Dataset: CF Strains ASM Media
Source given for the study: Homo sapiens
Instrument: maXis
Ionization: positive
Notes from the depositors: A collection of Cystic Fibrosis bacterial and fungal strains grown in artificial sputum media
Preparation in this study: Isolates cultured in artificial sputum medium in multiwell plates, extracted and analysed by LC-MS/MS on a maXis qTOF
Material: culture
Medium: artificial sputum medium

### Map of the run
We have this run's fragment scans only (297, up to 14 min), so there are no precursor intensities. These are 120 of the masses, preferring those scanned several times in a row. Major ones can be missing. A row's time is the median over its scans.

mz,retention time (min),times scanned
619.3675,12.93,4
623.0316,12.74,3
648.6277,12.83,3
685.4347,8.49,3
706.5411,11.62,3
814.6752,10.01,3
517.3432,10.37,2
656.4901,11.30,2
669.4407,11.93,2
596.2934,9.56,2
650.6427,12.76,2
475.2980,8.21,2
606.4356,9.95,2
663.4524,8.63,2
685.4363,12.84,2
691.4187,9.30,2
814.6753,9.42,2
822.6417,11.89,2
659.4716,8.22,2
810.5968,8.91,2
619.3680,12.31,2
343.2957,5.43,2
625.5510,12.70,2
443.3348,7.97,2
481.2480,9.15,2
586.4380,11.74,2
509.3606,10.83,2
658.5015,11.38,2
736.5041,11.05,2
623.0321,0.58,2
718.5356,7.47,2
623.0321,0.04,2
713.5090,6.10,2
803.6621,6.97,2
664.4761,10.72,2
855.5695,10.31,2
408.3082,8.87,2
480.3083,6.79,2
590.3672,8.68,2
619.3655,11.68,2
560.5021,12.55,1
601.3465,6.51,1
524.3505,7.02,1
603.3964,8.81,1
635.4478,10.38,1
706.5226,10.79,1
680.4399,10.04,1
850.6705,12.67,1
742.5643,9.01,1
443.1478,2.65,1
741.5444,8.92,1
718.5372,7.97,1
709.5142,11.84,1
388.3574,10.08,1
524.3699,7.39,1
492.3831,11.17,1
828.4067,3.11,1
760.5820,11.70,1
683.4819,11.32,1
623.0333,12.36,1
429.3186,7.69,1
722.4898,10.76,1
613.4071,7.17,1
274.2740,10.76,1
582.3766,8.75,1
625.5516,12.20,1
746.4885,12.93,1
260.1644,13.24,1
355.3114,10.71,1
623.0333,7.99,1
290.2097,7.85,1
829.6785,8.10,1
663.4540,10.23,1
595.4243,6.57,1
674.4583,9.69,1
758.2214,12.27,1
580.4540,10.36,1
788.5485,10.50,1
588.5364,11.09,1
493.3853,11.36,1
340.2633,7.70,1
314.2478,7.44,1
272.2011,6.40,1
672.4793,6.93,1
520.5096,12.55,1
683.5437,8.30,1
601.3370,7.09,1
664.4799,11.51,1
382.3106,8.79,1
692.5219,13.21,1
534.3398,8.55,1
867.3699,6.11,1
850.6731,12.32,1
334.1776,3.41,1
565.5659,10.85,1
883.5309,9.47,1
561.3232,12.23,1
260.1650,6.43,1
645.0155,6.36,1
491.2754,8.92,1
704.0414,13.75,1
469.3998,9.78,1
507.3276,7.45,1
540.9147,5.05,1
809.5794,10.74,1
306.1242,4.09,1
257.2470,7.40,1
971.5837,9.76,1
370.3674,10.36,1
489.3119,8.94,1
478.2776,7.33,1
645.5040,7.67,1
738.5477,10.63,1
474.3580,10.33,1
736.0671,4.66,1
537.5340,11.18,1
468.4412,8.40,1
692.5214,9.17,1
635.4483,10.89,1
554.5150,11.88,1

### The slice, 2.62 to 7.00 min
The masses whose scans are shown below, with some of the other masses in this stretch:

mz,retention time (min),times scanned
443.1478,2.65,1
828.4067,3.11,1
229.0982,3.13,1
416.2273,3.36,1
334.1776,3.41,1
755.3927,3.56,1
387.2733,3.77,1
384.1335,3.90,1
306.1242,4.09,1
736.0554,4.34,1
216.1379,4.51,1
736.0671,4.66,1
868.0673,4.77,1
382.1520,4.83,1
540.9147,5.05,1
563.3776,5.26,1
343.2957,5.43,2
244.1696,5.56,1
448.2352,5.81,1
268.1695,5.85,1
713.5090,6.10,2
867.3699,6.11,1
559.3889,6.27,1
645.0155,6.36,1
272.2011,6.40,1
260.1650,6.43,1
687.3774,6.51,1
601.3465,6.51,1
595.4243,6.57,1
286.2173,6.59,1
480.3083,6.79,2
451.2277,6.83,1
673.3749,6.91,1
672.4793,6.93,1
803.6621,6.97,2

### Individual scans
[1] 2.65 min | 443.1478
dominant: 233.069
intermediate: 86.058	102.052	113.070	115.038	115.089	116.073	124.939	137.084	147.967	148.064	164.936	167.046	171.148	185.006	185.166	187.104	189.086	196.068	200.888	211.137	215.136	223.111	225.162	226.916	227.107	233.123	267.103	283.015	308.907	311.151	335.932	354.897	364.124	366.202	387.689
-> Ion formula probably C26H20N4NaO2+. Another ion of the same compound would help confirm this.

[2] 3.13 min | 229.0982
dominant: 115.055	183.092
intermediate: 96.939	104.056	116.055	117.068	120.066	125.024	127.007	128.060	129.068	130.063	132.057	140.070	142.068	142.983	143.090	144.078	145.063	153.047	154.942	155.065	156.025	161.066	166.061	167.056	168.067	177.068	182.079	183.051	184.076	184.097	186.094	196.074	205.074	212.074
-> Ion formula probably C13H13N2O2+. Much of the strong signal is not assigned to this ion.

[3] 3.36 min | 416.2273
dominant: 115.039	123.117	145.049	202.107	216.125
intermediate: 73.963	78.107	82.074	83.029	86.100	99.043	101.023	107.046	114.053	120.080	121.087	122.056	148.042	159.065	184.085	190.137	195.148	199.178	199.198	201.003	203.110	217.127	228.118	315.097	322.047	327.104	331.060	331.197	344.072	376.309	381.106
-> Fragments with one fitting formula: 123.117 C9H15+, 115.039 C5H7O3+.

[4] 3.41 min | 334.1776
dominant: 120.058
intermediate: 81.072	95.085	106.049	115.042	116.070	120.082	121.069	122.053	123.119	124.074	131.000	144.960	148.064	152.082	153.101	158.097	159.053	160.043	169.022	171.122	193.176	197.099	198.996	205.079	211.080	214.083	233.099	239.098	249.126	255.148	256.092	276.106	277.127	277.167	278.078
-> Fragments with one fitting formula: 158.097 C11H12N+, 116.070 C5H10NO2+, 106.049 C3H8NO3+.

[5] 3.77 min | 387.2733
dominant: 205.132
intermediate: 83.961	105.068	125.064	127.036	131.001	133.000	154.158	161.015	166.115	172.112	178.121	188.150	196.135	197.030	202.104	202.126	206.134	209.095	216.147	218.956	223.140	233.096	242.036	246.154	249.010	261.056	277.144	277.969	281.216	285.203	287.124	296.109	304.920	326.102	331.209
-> The ion is C20H36N4NaO2+. This scan alone may not settle the call.
Peak formulas, by exact mass: m/z 133.000 C4H2N2NaO2+ | m/z 154.158 C10H20N+ | m/z 172.112 C12H14N+ | m/z 178.121 C9H17NNaO+ | m/z 216.147 C11H19N3Na+ | m/z 285.203 C15H26N4Na+ | m/z 331.209 C16H28N4NaO2+

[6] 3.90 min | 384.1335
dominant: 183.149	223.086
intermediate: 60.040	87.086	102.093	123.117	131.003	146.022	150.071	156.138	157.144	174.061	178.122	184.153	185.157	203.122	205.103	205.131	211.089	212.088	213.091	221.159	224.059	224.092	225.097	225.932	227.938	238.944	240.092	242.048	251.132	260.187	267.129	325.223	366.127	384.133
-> Fragments with one fitting formula: 123.117 C9H15+, 102.093 C5H12NO+.

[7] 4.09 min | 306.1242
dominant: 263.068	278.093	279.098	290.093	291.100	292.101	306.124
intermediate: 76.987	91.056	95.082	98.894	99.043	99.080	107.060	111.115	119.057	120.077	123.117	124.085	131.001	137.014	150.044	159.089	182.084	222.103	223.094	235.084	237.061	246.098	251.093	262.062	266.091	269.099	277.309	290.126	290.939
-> Ion formula probably C18H16N3O2+.
Peak formulas, by exact mass: m/z 107.060 C6H7N2+ | m/z 222.103 C14H12N3+ | m/z 262.062 C15H8N3O2+ | m/z 266.091 C15H12N3O2+ | m/z 278.093 C16H12N3O2+ | m/z 290.093 C17H12N3O2+ | m/z 306.124 precursor

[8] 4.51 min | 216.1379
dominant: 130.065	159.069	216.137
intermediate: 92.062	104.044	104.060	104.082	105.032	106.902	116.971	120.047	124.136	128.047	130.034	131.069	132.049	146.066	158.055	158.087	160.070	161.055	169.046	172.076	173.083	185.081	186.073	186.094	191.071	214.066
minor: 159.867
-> Ion C14H18NO+, likely [M+H]+ of C14H17NO; structure open. Class: Quinolines and derivatives.
Peak formulas, by exact mass: m/z 130.065 C9H8N+ | m/z 172.076 C11H10NO+ | m/z 216.137 precursor
Structure candidates for C14H17NO [M+H]+, most likely first: Pseudane V, CCCCCc1cc(=O)c2ccccc2[nH]1 (20%) | 2-isopentylquinoline-4-one, CC(C)CCc1cc(=O)c2ccccc2[nH]1 (4%) | none of these (76%)

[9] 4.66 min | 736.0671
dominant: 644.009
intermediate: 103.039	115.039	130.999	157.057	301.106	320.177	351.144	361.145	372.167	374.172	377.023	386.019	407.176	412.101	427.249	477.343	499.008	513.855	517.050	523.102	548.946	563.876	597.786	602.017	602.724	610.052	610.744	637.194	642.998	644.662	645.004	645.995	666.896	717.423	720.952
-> Precursor loses C3H9NO2 to 645.004. Fragments with one fitting formula: 103.039 C4H7O3+.

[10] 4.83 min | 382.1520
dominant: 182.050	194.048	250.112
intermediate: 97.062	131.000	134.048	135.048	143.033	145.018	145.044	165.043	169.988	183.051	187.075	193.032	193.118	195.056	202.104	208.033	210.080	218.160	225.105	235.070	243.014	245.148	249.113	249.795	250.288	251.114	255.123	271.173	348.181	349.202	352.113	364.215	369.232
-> Tentatively CSc1nc(NCC=C(C)C)c2ncn(C3OC(CO)C(O)C3O)c2n1 (C16H23N5O4S, [M+H]+).
Peak formulas, by exact mass: m/z 135.048 C5H11O2S+ | m/z 145.044 C5H9N2OS+ | m/z 182.050 C6H8N5S+ | m/z 187.075 C12H11O2+ | m/z 193.032 C10H9O2S+ | m/z 193.118 C7H17N2O4+ | m/z 218.160 C8H20N5O2+ | m/z 225.105 C11H17N2OS+ | m/z 250.112 C11H16N5S+ | m/z 255.123 C14H15N4O+

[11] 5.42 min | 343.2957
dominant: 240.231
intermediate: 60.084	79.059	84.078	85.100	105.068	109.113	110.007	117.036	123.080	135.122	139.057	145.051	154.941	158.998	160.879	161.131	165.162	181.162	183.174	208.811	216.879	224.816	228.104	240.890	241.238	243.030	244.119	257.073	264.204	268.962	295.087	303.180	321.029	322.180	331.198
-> The ion is C19H39N2O3+.

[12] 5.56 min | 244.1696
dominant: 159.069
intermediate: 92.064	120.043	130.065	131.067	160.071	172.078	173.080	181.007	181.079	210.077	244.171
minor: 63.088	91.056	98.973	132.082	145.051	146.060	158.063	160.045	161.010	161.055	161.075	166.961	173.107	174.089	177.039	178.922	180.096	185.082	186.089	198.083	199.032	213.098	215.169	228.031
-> The ion is C16H22NO+. This scan alone may not settle the call.

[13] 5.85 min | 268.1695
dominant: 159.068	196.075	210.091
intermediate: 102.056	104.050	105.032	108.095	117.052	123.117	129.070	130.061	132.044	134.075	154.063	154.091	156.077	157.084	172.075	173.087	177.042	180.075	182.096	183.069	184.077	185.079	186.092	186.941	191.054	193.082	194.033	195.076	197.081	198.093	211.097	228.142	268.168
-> Ion C18H22NO+, likely [M+H]+ of C18H21NO; structure open.
Peak formulas, by exact mass: m/z 104.050 C7H6N+ | m/z 105.032 C7H5O+ | m/z 123.117 C9H15+ | m/z 129.070 C10H9+ | m/z 132.044 C8H6NO+ | m/z 172.075 C11H10NO+ | m/z 182.096 C13H12N+ | m/z 184.077 C12H10NO+ | m/z 186.092 C12H12NO+ | m/z 196.075 C13H10NO+ | m/z 198.093 C13H12NO+ | m/z 210.091 C14H12NO+ | m/z 268.168 precursor
Structure candidates for C18H21NO [M+H]+, most likely first: CCCC(C)=C1CC1c1[nH]c2ccccc2c(=O)c1C (10%) | CCCCC=C1CC1c1[nH]c2ccccc2c(=O)c1C (9%) | 3-methyl-2-[(1E,3E)-octa-1,3-dienyl]-1H-quinolin-4-one, CCCCC=CC=Cc1[nH]c2ccccc2c(=O)c1C (4%) | none of these (77%)

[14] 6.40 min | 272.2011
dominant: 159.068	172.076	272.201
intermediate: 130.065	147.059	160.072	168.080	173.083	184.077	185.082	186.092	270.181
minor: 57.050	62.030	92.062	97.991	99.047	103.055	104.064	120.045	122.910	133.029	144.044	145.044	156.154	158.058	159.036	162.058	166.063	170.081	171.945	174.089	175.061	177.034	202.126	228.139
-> Tentatively 2-Nonylquinolin-4(1h)-One, CCCCCCCCCc1cc(=O)c2ccccc2[nH]1 (C18H25NO, [M+H]+). Class: Quinolines and derivatives.
Peak formulas, by exact mass: m/z 130.065 C9H8N+ | m/z 172.076 C11H10NO+ | m/z 186.092 C12H12NO+ | m/z 272.201 precursor
Structure candidates for C18H25NO [M+H]+, most likely first: 2-Nonylquinolin-4(1h)-One, CCCCCCCCCc1cc(=O)c2ccccc2[nH]1 (62%) | 3-methyl-2-octyl-1H-quinolin-4-one, CCCCCCCCc1[nH]c2ccccc2c(=O)c1C (4%) | none of these (34%)

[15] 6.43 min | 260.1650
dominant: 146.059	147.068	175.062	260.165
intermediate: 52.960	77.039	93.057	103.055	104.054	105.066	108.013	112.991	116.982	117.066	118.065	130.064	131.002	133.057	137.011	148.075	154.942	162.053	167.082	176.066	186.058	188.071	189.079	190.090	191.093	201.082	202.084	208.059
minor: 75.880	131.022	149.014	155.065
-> [M+H]+ of C16H21NO2; probably 2-heptyl-3-hydroxy-4(1H)-Quinolone, CCCCCCCc1nc2ccccc2c(O)c1O or a near isomer. Class: Quinolines and derivatives.
Peak formulas, by exact mass: m/z 77.039 C6H5+ | m/z 103.055 C8H7+ | m/z 118.065 C8H8N+ | m/z 130.064 C9H8N+ | m/z 146.059 C9H8NO+ | m/z 188.071 C11H10NO2+ | m/z 260.165 precursor
Structure candidates for C16H21NO2 [M+H]+, most likely first: 2-heptyl-3-hydroxy-4(1H)-Quinolone, CCCCCCCc1nc2ccccc2c(O)c1O (43%) | none of these (57%)

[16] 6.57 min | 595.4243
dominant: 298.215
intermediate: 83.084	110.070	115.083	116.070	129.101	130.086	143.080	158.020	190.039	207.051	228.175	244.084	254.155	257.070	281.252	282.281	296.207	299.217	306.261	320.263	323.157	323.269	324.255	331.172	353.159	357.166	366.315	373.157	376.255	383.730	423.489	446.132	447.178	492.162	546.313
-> Ion formula probably C40H55N2O2+. This scan alone may not settle the call.
Peak formulas, by exact mass: m/z 116.070 C5H10NO2+ | m/z 129.101 C6H13N2O+ | m/z 130.086 C6H12NO2+ | m/z 143.080 C6H11N2O2+ | m/z 228.175 C16H22N+ | m/z 254.155 C17H20NO+ | m/z 257.070 C17H9N2O+ | m/z 282.281 C18H36NO+ | m/z 298.215 C20H28NO+ | m/z 323.157 C23H19N2+ | m/z 323.269 C19H35N2O2+ | m/z 331.172 C23H23O2+ | m/z 366.315 C26H40N+

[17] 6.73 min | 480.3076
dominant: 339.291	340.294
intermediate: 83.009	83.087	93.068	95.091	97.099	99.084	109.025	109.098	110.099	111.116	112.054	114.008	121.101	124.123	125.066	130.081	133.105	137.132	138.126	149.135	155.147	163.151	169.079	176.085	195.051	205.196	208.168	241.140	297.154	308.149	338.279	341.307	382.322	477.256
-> Lipid: LPE 18:1 (C23H46NO7P, [M+H]+). Double-bond position and branching are not determined.
Peak formulas, by exact mass: m/z 111.116 C8H15+ | m/z 121.101 C9H13+ | m/z 137.132 C10H17+ | m/z 205.196 C15H25+ | m/z 339.291 C21H39O3+ | m/z 341.307 C21H41O3+

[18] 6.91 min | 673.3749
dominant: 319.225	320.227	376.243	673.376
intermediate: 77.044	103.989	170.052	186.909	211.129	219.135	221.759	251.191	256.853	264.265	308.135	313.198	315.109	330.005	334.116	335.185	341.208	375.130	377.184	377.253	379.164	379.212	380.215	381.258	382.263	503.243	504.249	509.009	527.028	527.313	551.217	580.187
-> Ion C32H58NaO13+, likely [M+Na]+ of C32H58O13; structure open. This scan alone may not settle the call.
Peak formulas, by exact mass: m/z 211.129 C10H20NaO3+ | m/z 219.135 C12H20NaO2+ | m/z 313.198 C15H30NaO5+ | m/z 315.109 C14H19O8+ | m/z 375.130 C16H23O10+ | m/z 377.184 C17H29O9+ | m/z 377.253 C19H37O7+ | m/z 379.212 C19H32NaO6+ | m/z 381.258 C20H38NaO5+ | m/z 503.243 C22H40NaO11+ | m/z 673.376 precursor
Structure candidates for C32H58O13 [M+Na]+, most likely first: Rha-Rha-C10-C10, CCCCCCCC(CC(=O)O)OC(=O)CC(CCCCCCC)OC1OC(C)C(O)C(O)C1OC1OC(C)C(O)C(O)C1O (27%) | CCCCCC(C)C(CC(=O)O)OC(=O)CC(OC1OC(C)C(O)C(O)C1OC1OC(C)C(O)C(O)C1O)C(C)CCCCC (6%) | CCCCCCCC(CC(=O)O)OC(=O)CC(CCCCCCC)OC1OC(C)C(O)C(OC2OC(C)C(O)C(O)C2O)C1O (6%) | CC1OC(OC2C(OCCCCCCCCCC(=O)OCCCCCCCCCC(=O)O)OC(C)C(O)C2O)C(O)C(O)C1O (3%) | none of these (58%)

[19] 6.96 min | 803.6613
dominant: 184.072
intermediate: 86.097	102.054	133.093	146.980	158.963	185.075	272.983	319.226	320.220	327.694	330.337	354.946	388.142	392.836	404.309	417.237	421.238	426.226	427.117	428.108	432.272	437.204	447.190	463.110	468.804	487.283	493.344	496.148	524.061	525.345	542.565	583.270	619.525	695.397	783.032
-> Ion formula probably C45H92N2O7P+.
Peak formulas, by exact mass: m/z 86.097 C5H12N+ | m/z 102.054 C4H8NO2+ | m/z 184.072 C5H15NO4P+ | m/z 319.226 C20H31O3+ | m/z 330.337 C20H44NO2+ | m/z 493.344 C24H50N2O6P+ | m/z 542.565 C38H72N+

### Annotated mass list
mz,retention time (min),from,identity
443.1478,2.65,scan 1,tentatively C26H20N4NaO2+
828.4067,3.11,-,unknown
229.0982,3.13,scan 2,tentatively C13H13N2O2+ (the spectrum may be mixed)
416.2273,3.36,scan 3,unknown
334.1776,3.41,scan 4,unknown
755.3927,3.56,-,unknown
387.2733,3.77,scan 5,probably C20H36N4NaO2+
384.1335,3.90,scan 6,unknown
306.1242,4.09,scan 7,tentatively C18H16N3O2+
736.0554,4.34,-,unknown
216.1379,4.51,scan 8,probably C14H17NO [M+H]+
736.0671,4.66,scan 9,unknown
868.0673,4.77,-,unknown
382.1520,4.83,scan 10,"tentatively CSc1nc(NCC=C(C)C)c2ncn(C3OC(CO)C(O)C3O)c2n1, C16H23N5O4S [M+H]+"
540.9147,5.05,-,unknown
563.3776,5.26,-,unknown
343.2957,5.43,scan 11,probably C19H39N2O3+
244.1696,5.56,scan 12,probably C16H22NO+
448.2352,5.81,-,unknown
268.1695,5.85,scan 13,probably C18H21NO [M+H]+
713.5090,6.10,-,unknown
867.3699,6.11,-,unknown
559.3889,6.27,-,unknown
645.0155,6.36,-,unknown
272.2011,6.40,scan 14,"tentatively 2-Nonylquinolin-4(1h)-One, C18H25NO [M+H]+"
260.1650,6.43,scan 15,"likely 2-heptyl-3-hydroxy-4(1H)-Quinolone or an isomer, C16H21NO2 [M+H]+"
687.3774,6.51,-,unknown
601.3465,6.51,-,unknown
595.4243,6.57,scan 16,tentatively C40H55N2O2+
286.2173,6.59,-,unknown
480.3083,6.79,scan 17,"LPE 18:1, C23H46NO7P [M+H]+"
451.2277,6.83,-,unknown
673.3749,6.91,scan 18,probably C32H58O13 [M+Na]+
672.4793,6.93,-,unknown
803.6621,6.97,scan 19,tentatively C45H92N2O7P+